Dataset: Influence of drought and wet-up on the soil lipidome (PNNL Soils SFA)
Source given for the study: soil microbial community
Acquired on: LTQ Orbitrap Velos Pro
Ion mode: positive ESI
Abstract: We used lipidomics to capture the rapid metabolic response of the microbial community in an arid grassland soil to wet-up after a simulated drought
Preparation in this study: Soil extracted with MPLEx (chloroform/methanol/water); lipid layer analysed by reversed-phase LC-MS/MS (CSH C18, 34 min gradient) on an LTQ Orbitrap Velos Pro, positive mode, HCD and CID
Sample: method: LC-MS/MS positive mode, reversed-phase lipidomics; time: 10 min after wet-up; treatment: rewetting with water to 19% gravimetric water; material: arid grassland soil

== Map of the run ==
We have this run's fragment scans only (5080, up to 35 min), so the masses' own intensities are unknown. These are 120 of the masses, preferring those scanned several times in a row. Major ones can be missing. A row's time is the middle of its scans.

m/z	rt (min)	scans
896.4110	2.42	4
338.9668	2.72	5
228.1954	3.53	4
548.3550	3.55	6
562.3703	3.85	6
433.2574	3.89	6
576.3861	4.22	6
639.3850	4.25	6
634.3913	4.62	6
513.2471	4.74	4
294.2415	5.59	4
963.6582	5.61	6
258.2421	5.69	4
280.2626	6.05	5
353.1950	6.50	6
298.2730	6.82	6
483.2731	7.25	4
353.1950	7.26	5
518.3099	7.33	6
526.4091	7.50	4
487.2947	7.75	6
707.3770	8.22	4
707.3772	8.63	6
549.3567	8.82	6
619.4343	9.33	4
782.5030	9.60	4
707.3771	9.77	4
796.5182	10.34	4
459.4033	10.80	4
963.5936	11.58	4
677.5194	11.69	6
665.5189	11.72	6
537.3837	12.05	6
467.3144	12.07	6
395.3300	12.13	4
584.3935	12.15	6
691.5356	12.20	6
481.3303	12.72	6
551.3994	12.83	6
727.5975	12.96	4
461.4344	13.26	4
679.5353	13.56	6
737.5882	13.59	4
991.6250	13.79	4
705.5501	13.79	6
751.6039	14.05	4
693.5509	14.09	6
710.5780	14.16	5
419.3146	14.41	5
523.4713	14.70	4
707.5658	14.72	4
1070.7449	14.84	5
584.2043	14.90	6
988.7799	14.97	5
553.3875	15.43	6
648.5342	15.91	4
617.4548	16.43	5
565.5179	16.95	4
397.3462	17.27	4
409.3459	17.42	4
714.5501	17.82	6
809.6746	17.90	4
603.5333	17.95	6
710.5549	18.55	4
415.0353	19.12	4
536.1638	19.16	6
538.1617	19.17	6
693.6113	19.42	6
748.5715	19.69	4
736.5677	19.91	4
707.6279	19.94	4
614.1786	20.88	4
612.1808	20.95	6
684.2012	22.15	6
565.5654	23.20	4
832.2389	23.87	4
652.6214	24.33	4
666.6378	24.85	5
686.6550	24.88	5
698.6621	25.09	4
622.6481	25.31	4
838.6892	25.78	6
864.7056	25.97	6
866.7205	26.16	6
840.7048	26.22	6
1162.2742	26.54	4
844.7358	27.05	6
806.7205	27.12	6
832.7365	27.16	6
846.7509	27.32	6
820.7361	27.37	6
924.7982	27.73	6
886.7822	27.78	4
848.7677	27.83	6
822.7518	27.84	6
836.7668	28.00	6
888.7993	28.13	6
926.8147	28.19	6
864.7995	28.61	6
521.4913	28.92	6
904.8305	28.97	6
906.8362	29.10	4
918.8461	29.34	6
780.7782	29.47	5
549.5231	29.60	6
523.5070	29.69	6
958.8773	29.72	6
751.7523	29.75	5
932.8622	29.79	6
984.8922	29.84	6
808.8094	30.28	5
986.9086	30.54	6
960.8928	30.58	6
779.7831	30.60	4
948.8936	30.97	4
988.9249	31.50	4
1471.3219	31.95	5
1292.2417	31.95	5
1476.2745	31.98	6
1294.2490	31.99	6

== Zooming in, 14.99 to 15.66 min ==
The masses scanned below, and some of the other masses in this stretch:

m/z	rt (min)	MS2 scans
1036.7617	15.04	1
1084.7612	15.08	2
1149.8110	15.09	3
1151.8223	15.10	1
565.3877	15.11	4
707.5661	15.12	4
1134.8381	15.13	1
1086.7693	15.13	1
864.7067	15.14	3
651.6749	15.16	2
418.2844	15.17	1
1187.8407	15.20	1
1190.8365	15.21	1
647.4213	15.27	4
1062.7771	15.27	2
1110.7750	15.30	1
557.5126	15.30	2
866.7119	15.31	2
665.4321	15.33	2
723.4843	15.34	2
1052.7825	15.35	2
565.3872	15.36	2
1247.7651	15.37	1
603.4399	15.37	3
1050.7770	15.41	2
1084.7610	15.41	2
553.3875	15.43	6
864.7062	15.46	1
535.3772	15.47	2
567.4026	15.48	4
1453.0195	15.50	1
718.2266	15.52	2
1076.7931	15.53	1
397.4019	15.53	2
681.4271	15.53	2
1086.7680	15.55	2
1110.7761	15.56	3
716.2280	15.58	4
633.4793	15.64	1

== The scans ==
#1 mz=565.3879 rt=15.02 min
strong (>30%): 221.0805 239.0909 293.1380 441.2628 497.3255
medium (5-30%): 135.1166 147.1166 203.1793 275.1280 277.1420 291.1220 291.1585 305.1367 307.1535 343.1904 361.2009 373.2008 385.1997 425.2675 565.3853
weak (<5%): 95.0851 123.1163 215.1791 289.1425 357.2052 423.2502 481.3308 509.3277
Ion C36H53O5+, likely [M+H]+ of C36H52O5; structure open. (p = 0.81).
Candidates for C36H52O5 [M+H]+, with the chance of each: CCC(C)C(=O)C12C(=O)C3=C(OC(C)(C)C4OC34)C(CC=C(C)C)(CC(CC=C(C)C)C1(C)CCC=C(C)C)C2=O (in silico) 0.14 | other 0.86
Assigned peaks: m/z 565.3853 C36H53O5+ precursor | m/z 497.3255 C31H45O5+ (C5H8 lost) | m/z 481.3308 C31H45O4+ (C5H8O lost) | m/z 441.2628 C27H37O5+ | m/z 425.2675 C27H37O4+ | m/z 385.1997 C23H29O5+ | m/z 373.2008 C22H29O5+ | m/z 361.2009 C21H29O5+ | m/z 357.2052 C22H29O4+ | m/z 343.1904 C21H27O4+ | m/z 307.1535 C17H23O5+ | m/z 305.1367 C17H21O5+ | m/z 293.1380 C16H21O5+ | m/z 291.1585 C17H23O4+ | m/z 291.1220 C16H19O5+ | m/z 289.1425 C17H21O4+ | m/z 277.1420 C16H21O4+ | m/z 275.1280 C16H19O4+ | m/z 239.0909 C12H15O5+ | m/z 221.0805 C12H13O4+ | m/z 215.1791 C16H23+ | m/z 203.1793 C15H23+ | m/z 147.1166 C11H15+ | m/z 135.1166 C10H15+ | m/z 123.1163 C9H15+ | m/z 95.0851 C7H11+

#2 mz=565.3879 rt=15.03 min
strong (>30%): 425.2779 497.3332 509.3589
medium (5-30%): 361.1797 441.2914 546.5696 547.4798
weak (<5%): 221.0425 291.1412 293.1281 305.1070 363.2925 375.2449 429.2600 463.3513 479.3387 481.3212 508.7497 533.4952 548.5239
Ion formula probably C36H53O5+. This scan alone may not settle the call. Much of the strong signal is not assigned to this ion.

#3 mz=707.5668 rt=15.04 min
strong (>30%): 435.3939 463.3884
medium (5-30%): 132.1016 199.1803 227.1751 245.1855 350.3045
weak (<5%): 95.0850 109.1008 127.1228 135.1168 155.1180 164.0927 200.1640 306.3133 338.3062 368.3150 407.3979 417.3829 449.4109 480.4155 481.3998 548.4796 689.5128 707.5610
Small ions: 132.1016 C6H14NO2+. Formula candidates: C38H80N2O7P+ 0.32.

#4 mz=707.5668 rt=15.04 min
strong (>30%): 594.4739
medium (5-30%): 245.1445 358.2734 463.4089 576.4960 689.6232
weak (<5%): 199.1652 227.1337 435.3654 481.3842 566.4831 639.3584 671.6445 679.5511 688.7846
Formula candidates: C38H80N2O7P+ 0.47.

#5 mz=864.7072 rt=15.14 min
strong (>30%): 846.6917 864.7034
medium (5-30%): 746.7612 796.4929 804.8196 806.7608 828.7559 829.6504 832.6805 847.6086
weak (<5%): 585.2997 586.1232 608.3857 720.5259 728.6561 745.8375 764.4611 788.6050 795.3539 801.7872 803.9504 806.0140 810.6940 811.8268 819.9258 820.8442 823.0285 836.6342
Ion formula probably C55H94NO6+. This scan alone may not settle the call. (p = 0.76).
Assigned peaks: m/z 864.7034 C55H94NO6+ precursor | m/z 846.6917 C55H92NO5+ (H2O lost) | m/z 832.6805 C54H90NO5+ (CH4O lost)

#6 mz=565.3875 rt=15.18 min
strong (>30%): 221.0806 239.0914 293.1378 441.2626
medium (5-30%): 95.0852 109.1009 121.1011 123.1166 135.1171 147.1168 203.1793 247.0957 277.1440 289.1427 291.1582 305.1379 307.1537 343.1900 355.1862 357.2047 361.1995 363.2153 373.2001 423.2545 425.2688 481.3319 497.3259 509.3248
Ion C36H53O5+, likely [M+H]+ of C36H52O5; structure open. (p = 0.80).
Candidates for C36H52O5 [M+H]+, with the chance of each: CCC(C)C(=O)C12C(=O)C3=C(OC(C)(C)C4OC34)C(CC=C(C)C)(CC(CC=C(C)C)C1(C)CCC=C(C)C)C2=O (in silico) 0.14 | other 0.86
Assigned peaks: m/z 509.3248 C32H45O5+ (C4H8 lost) | m/z 497.3259 C31H45O5+ (C5H8 lost) | m/z 481.3319 C31H45O4+ (C5H8O lost) | m/z 441.2626 C27H37O5+ | m/z 425.2688 C27H37O4+ | m/z 373.2001 C22H29O5+ | m/z 363.2153 C21H31O5+ | m/z 361.1995 C21H29O5+ | m/z 357.2047 C22H29O4+ | m/z 343.1900 C21H27O4+ | m/z 307.1537 C17H23O5+ | m/z 305.1379 C17H21O5+ | m/z 293.1378 C16H21O5+ | m/z 291.1582 C17H23O4+ | m/z 289.1427 C17H21O4+ | m/z 247.0957 C14H15O4+ | m/z 239.0914 C12H15O5+ | m/z 221.0806 C12H13O4+ | m/z 203.1793 C15H23+ | m/z 147.1168 C11H15+ | m/z 135.1171 C10H15+ | m/z 123.1166 C9H15+ | m/z 121.1011 C9H13+ | m/z 109.1009 C8H13+ | m/z 95.0852 C7H11+

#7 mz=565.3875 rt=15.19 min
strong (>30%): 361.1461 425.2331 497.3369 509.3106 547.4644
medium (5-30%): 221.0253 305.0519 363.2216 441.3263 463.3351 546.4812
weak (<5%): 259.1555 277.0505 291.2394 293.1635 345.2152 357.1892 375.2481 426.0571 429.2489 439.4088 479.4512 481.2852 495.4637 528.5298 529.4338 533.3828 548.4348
Ion formula probably C36H53O5+. This scan alone may not settle the call.

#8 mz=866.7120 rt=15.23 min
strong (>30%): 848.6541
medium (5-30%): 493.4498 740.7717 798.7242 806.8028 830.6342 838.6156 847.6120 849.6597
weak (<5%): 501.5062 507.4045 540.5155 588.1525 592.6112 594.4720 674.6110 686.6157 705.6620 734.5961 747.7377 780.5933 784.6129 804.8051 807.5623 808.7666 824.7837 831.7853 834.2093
Ion formula probably C55H94NO6+. What was isolated is the M+2 isotope of that ion.

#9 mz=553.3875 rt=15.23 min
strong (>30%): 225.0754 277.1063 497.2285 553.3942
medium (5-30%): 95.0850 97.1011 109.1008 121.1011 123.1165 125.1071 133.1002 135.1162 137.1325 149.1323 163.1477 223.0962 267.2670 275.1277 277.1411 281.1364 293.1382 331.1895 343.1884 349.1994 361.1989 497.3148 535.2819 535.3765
Small ions: 163.1477 C12H19+, 149.1323 C11H17+, 137.1325 C10H17+, 135.1162 C10H15+, 125.1071 C7H13N2+, 123.1165 C9H15+, 121.1011 C9H13+, 109.1008 C8H13+, 97.1011 C7H13+, 95.0850 C7H11+.

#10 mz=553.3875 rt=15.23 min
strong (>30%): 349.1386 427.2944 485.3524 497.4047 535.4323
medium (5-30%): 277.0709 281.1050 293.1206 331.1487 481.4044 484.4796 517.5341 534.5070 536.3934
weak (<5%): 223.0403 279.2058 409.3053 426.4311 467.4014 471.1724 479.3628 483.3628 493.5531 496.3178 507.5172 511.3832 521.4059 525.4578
Ion formula probably C35H53O5+. This scan alone may not settle the call. Much of the strong signal is not assigned to this ion.

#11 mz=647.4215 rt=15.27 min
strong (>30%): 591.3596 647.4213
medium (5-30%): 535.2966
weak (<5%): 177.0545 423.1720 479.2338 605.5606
Neutral losses: C4H8 to 591.3596. Formula candidates: C41H60O4P+ 0.14.

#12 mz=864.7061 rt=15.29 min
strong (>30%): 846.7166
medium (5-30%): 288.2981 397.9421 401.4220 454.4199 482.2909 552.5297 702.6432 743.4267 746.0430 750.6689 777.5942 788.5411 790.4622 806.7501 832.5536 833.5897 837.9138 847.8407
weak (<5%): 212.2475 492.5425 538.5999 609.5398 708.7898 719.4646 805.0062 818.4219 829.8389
Ion formula probably C55H94NO6+. Much of the strong signal is not assigned to this ion.

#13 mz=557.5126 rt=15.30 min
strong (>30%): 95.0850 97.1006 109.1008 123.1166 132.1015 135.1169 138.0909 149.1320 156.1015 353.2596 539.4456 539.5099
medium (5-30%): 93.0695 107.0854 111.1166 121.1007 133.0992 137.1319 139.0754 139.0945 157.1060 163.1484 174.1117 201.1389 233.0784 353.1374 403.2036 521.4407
Ion formula probably C34H69O5+.

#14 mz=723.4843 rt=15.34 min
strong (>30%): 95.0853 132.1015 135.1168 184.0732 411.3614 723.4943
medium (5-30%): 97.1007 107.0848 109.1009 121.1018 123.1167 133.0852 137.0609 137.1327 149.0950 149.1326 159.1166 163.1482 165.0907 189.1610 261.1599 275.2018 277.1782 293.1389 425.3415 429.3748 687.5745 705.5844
Small ions: 163.1482 C12H19+, 159.1166 C12H15+, 149.1326 C11H17+, 137.1327 C10H17+, 135.1168 C10H15+, 133.0852 C6H13O3+, 132.1015 C6H14NO2+, 123.1167 C9H15+, 109.1009 C8H13+, 107.0848 C8H11+, 97.1007 C7H13+, 95.0853 C7H11+.

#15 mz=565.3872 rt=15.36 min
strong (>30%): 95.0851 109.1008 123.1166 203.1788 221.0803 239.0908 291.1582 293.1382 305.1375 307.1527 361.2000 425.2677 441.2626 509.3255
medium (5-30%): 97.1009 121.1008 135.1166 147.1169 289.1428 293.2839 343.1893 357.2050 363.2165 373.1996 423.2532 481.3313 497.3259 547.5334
Ion C36H53O5+, likely [M+H]+ of C36H52O5; structure open. (p = 0.88). Class: Prenol lipids.
Candidates for C36H52O5 [M+H]+, with the chance of each: CCC(C)C(=O)C12C(=O)C3=C(OC(C)(C)C4OC34)C(CC=C(C)C)(CC(CC=C(C)C)C1(C)CCC=C(C)C)C2=O (in silico) 0.11 | C=C(C)C=CCC1(C)C(CC=C(C)C)CC2(CC=C(C)C)C(=O)C3=C(OC(C(C)(C)O)C3)C1(C(=O)C(C)CC)C2=O (in silico) 0.03 | other 0.86
Assigned peaks: m/z 509.3255 C32H45O5+ (C4H8 lost) | m/z 497.3259 C31H45O5+ (C5H8 lost) | m/z 481.3313 C31H45O4+ (C5H8O lost) | m/z 441.2626 C27H37O5+ | m/z 425.2677 C27H37O4+ | m/z 423.2532 C27H35O4+ | m/z 373.1996 C22H29O5+ | m/z 363.2165 C21H31O5+ | m/z 361.2000 C21H29O5+ | m/z 357.2050 C22H29O4+ | m/z 343.1893 C21H27O4+ | m/z 307.1527 C17H23O5+ | m/z 305.1375 C17H21O5+ | m/z 293.2839 C20H37O+ | m/z 293.1382 C16H21O5+ | m/z 291.1582 C17H23O4+ | m/z 289.1428 C17H21O4+ | m/z 239.0908 C12H15O5+ | m/z 221.0803 C12H13O4+ | m/z 203.1788 C15H23+ | m/z 147.1169 C11H15+ | m/z 135.1166 C10H15+ | m/z 123.1166 C9H15+ | m/z 121.1008 C9H13+ | m/z 109.1008 C8H13+ | m/z 97.1009 C7H13+ | m/z 95.0851 C7H11+

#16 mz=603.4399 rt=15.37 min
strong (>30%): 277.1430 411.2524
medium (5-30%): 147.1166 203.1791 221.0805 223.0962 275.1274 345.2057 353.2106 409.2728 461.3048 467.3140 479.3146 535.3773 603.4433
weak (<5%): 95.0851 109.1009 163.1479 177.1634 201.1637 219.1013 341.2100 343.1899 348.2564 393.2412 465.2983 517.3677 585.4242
Ion formula probably C40H59O4+. (p = 0.51).
Assigned peaks: m/z 603.4433 C40H59O4+ precursor | m/z 535.3773 C35H51O4+ (C5H8 lost) | m/z 479.3146 C31H43O4+ | m/z 467.3140 C30H43O4+ | m/z 465.2983 C30H41O4+ | m/z 461.3048 C31H41O3+ | m/z 411.2524 C26H35O4+ | m/z 409.2728 C27H37O3+ | m/z 353.2106 C23H29O3+ | m/z 345.2057 C21H29O4+ | m/z 277.1430 C16H21O4+ | m/z 275.1274 C16H19O4+ | m/z 223.0962 C12H15O4+ | m/z 221.0805 C12H13O4+ | m/z 203.1791 C15H23+ | m/z 177.1634 C13H21+ | m/z 147.1166 C11H15+ | m/z 95.0851 C7H11+

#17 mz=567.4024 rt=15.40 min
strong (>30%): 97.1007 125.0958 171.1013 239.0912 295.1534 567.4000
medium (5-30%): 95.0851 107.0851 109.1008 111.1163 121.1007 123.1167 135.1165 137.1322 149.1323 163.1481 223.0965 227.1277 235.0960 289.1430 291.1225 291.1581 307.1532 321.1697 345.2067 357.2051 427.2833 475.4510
Ion C36H55O5+, likely [M+H]+ of C36H54O5; structure open. (p = 0.78). Class: Prenol lipids.
Assigned peaks: m/z 567.4000 C36H55O5+ precursor | m/z 427.2833 C27H39O4+ | m/z 357.2051 C22H29O4+ | m/z 321.1697 C18H25O5+ | m/z 307.1532 C17H23O5+ | m/z 295.1534 C16H23O5+ | m/z 291.1581 C17H23O4+ | m/z 291.1225 C16H19O5+ | m/z 289.1430 C17H21O4+ | m/z 239.0912 C12H15O5+ | m/z 235.0960 C13H15O4+ | m/z 227.1277 C12H19O4+ | m/z 223.0965 C12H15O4+ | m/z 171.1013 C9H15O3+ | m/z 163.1481 C12H19+ | m/z 149.1323 C11H17+ | m/z 137.1322 C10H17+ | m/z 135.1165 C10H15+ | m/z 125.0958 C8H13O+ | m/z 123.1167 C9H15+ | m/z 121.1007 C9H13+ | m/z 111.1163 C8H15+ | m/z 109.1008 C8H13+ | m/z 107.0851 C8H11+ | m/z 97.1007 C7H13+ | m/z 95.0851 C7H11+

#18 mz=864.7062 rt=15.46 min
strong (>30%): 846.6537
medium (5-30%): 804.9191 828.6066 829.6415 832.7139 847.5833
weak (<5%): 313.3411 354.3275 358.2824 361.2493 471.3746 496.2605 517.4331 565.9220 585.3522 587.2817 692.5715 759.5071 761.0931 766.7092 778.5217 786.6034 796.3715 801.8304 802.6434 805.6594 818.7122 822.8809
Ion formula probably C55H94NO6+. This scan alone may not settle the call. Much of the strong signal is not assigned to this ion.

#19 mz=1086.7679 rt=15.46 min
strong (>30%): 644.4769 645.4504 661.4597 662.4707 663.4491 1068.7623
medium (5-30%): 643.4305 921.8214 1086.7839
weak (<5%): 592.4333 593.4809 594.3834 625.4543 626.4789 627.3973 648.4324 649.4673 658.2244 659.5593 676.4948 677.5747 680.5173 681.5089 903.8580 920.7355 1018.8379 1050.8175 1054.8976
Ion formula probably C70H104NO8+. Another ion of the same compound would help confirm this. (p = 0.71).
Assigned peaks: m/z 1086.7839 C70H104NO8+ precursor | m/z 1068.7623 C70H102NO7+ (H2O lost) | m/z 663.4491 C41H61NO6+• | m/z 662.4707 C49H60N+ | m/z 661.4597 C46H61O3+ | m/z 645.4504 C42H61O5+ | m/z 644.4769 C43H64O4+• | m/z 626.4789 C39H64NO5+

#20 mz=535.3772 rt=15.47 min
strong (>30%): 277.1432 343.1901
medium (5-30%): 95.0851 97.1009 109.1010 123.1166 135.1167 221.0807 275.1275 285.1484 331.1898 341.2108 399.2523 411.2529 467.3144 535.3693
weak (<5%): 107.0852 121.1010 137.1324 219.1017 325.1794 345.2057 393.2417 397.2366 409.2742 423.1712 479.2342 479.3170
Ion formula probably C35H51O4+. (p = 0.76). Class: Prenol lipids.
Assigned peaks: m/z 467.3144 C30H43O4+ (C5H8 lost) | m/z 411.2529 C26H35O4+ | m/z 399.2523 C25H35O4+ | m/z 393.2417 C26H33O3+ | m/z 343.1901 C21H27O4+ | m/z 341.2108 C22H29O3+ | m/z 331.1898 C20H27O4+ | m/z 285.1484 C18H21O3+ | m/z 277.1432 C16H21O4+ | m/z 275.1275 C16H19O4+ | m/z 221.0807 C12H13O4+ | m/z 219.1017 C13H15O3+ | m/z 137.1324 C10H17+ | m/z 135.1167 C10H15+ | m/z 123.1166 C9H15+ | m/z 121.1010 C9H13+ | m/z 109.1010 C8H13+ | m/z 97.1009 C7H13+ | m/z 95.0851 C7H11+

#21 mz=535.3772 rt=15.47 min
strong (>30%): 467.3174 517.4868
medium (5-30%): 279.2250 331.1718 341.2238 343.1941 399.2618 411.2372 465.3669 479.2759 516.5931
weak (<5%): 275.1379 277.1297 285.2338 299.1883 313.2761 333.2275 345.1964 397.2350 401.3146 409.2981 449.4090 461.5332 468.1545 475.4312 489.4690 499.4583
Ion formula probably C35H51O4+. This scan alone may not settle the call.

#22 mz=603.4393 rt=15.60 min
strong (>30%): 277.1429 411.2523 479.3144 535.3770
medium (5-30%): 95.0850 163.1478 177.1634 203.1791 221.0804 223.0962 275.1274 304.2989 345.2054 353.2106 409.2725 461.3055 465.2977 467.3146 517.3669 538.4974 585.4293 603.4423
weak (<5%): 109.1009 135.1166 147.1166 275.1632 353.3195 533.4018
Ion formula probably C40H59O4+. (p = 0.51).
Assigned peaks: m/z 603.4423 C40H59O4+ precursor | m/z 585.4293 C40H57O3+ (H2O lost) | m/z 535.3770 C35H51O4+ (C5H8 lost) | m/z 517.3669 C35H49O3+ (C5H10O lost) | m/z 479.3144 C31H43O4+ | m/z 467.3146 C30H43O4+ | m/z 465.2977 C30H41O4+ | m/z 461.3055 C31H41O3+ | m/z 411.2523 C26H35O4+ | m/z 409.2725 C27H37O3+ | m/z 353.3195 C26H41+ | m/z 353.2106 C23H29O3+ | m/z 345.2054 C21H29O4+ | m/z 277.1429 C16H21O4+ | m/z 275.1632 C17H23O3+ | m/z 275.1274 C16H19O4+ | m/z 223.0962 C12H15O4+ | m/z 221.0804 C12H13O4+ | m/z 203.1791 C15H23+ | m/z 177.1634 C13H21+ | m/z 163.1478 C12H19+ | m/z 147.1166 C11H15+ | m/z 135.1166 C10H15+ | m/z 109.1009 C8H13+ | m/z 95.0850 C7H11+

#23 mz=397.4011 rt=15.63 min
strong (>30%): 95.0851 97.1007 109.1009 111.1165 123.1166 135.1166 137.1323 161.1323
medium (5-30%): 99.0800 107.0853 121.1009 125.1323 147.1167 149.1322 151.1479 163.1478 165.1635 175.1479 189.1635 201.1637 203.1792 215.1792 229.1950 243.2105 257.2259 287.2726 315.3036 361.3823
Ion C26H53O2+, likely [M+H]+ of C26H52O2; structure open. (p = 0.77). Class: Fatty Acyls.
Assigned peaks: m/z 361.3823 C26H49+ (2 H2O lost) | m/z 165.1635 C12H21+ | m/z 163.1478 C12H19+ | m/z 151.1479 C11H19+ | m/z 149.1322 C11H17+ | m/z 137.1323 C10H17+ | m/z 135.1166 C10H15+ | m/z 125.1323 C9H17+ | m/z 123.1166 C9H15+ | m/z 121.1009 C9H13+ | m/z 111.1165 C8H15+ | m/z 109.1009 C8H13+ | m/z 107.0853 C8H11+ | m/z 99.0800 C6H11O+ | m/z 97.1007 C7H13+ | m/z 95.0851 C7H11+

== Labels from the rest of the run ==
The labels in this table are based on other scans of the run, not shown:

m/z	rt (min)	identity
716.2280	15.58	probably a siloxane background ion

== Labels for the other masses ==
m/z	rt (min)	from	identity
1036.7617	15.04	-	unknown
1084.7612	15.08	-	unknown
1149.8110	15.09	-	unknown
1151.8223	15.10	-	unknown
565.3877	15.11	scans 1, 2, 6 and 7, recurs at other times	probably C36H52O5 [M+H]+ (perhaps background, or a peak's tail)
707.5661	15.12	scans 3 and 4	unknown
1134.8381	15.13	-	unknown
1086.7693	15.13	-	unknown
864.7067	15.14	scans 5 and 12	tentatively C55H94NO6+
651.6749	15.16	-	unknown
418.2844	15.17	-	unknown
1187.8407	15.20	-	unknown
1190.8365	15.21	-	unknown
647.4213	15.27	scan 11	unknown
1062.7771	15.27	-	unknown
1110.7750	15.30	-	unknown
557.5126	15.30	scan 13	tentatively C34H69O5+
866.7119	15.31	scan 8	perhaps an isotope peak of C55H94NO6+
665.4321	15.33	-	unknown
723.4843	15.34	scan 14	unknown
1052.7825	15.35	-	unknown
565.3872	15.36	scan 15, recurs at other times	probably C36H52O5 [M+H]+ (perhaps background, or a peak's tail)
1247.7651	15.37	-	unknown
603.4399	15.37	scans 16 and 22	tentatively C40H59O4+
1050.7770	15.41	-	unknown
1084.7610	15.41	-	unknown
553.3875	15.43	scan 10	tentatively C35H53O5+ (the spectrum may be mixed)
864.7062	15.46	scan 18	tentatively C55H94NO6+ (the spectrum may be mixed)
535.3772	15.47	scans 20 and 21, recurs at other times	tentatively C35H51O4+ (perhaps background, or a peak's tail)
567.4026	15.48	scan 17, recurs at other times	probably C36H54O5 [M+H]+ (perhaps background, or a peak's tail)
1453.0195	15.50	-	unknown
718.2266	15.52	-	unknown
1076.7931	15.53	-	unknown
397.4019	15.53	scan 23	probably C26H52O2 [M+H]+
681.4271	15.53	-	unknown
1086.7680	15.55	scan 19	tentatively C70H104NO8+
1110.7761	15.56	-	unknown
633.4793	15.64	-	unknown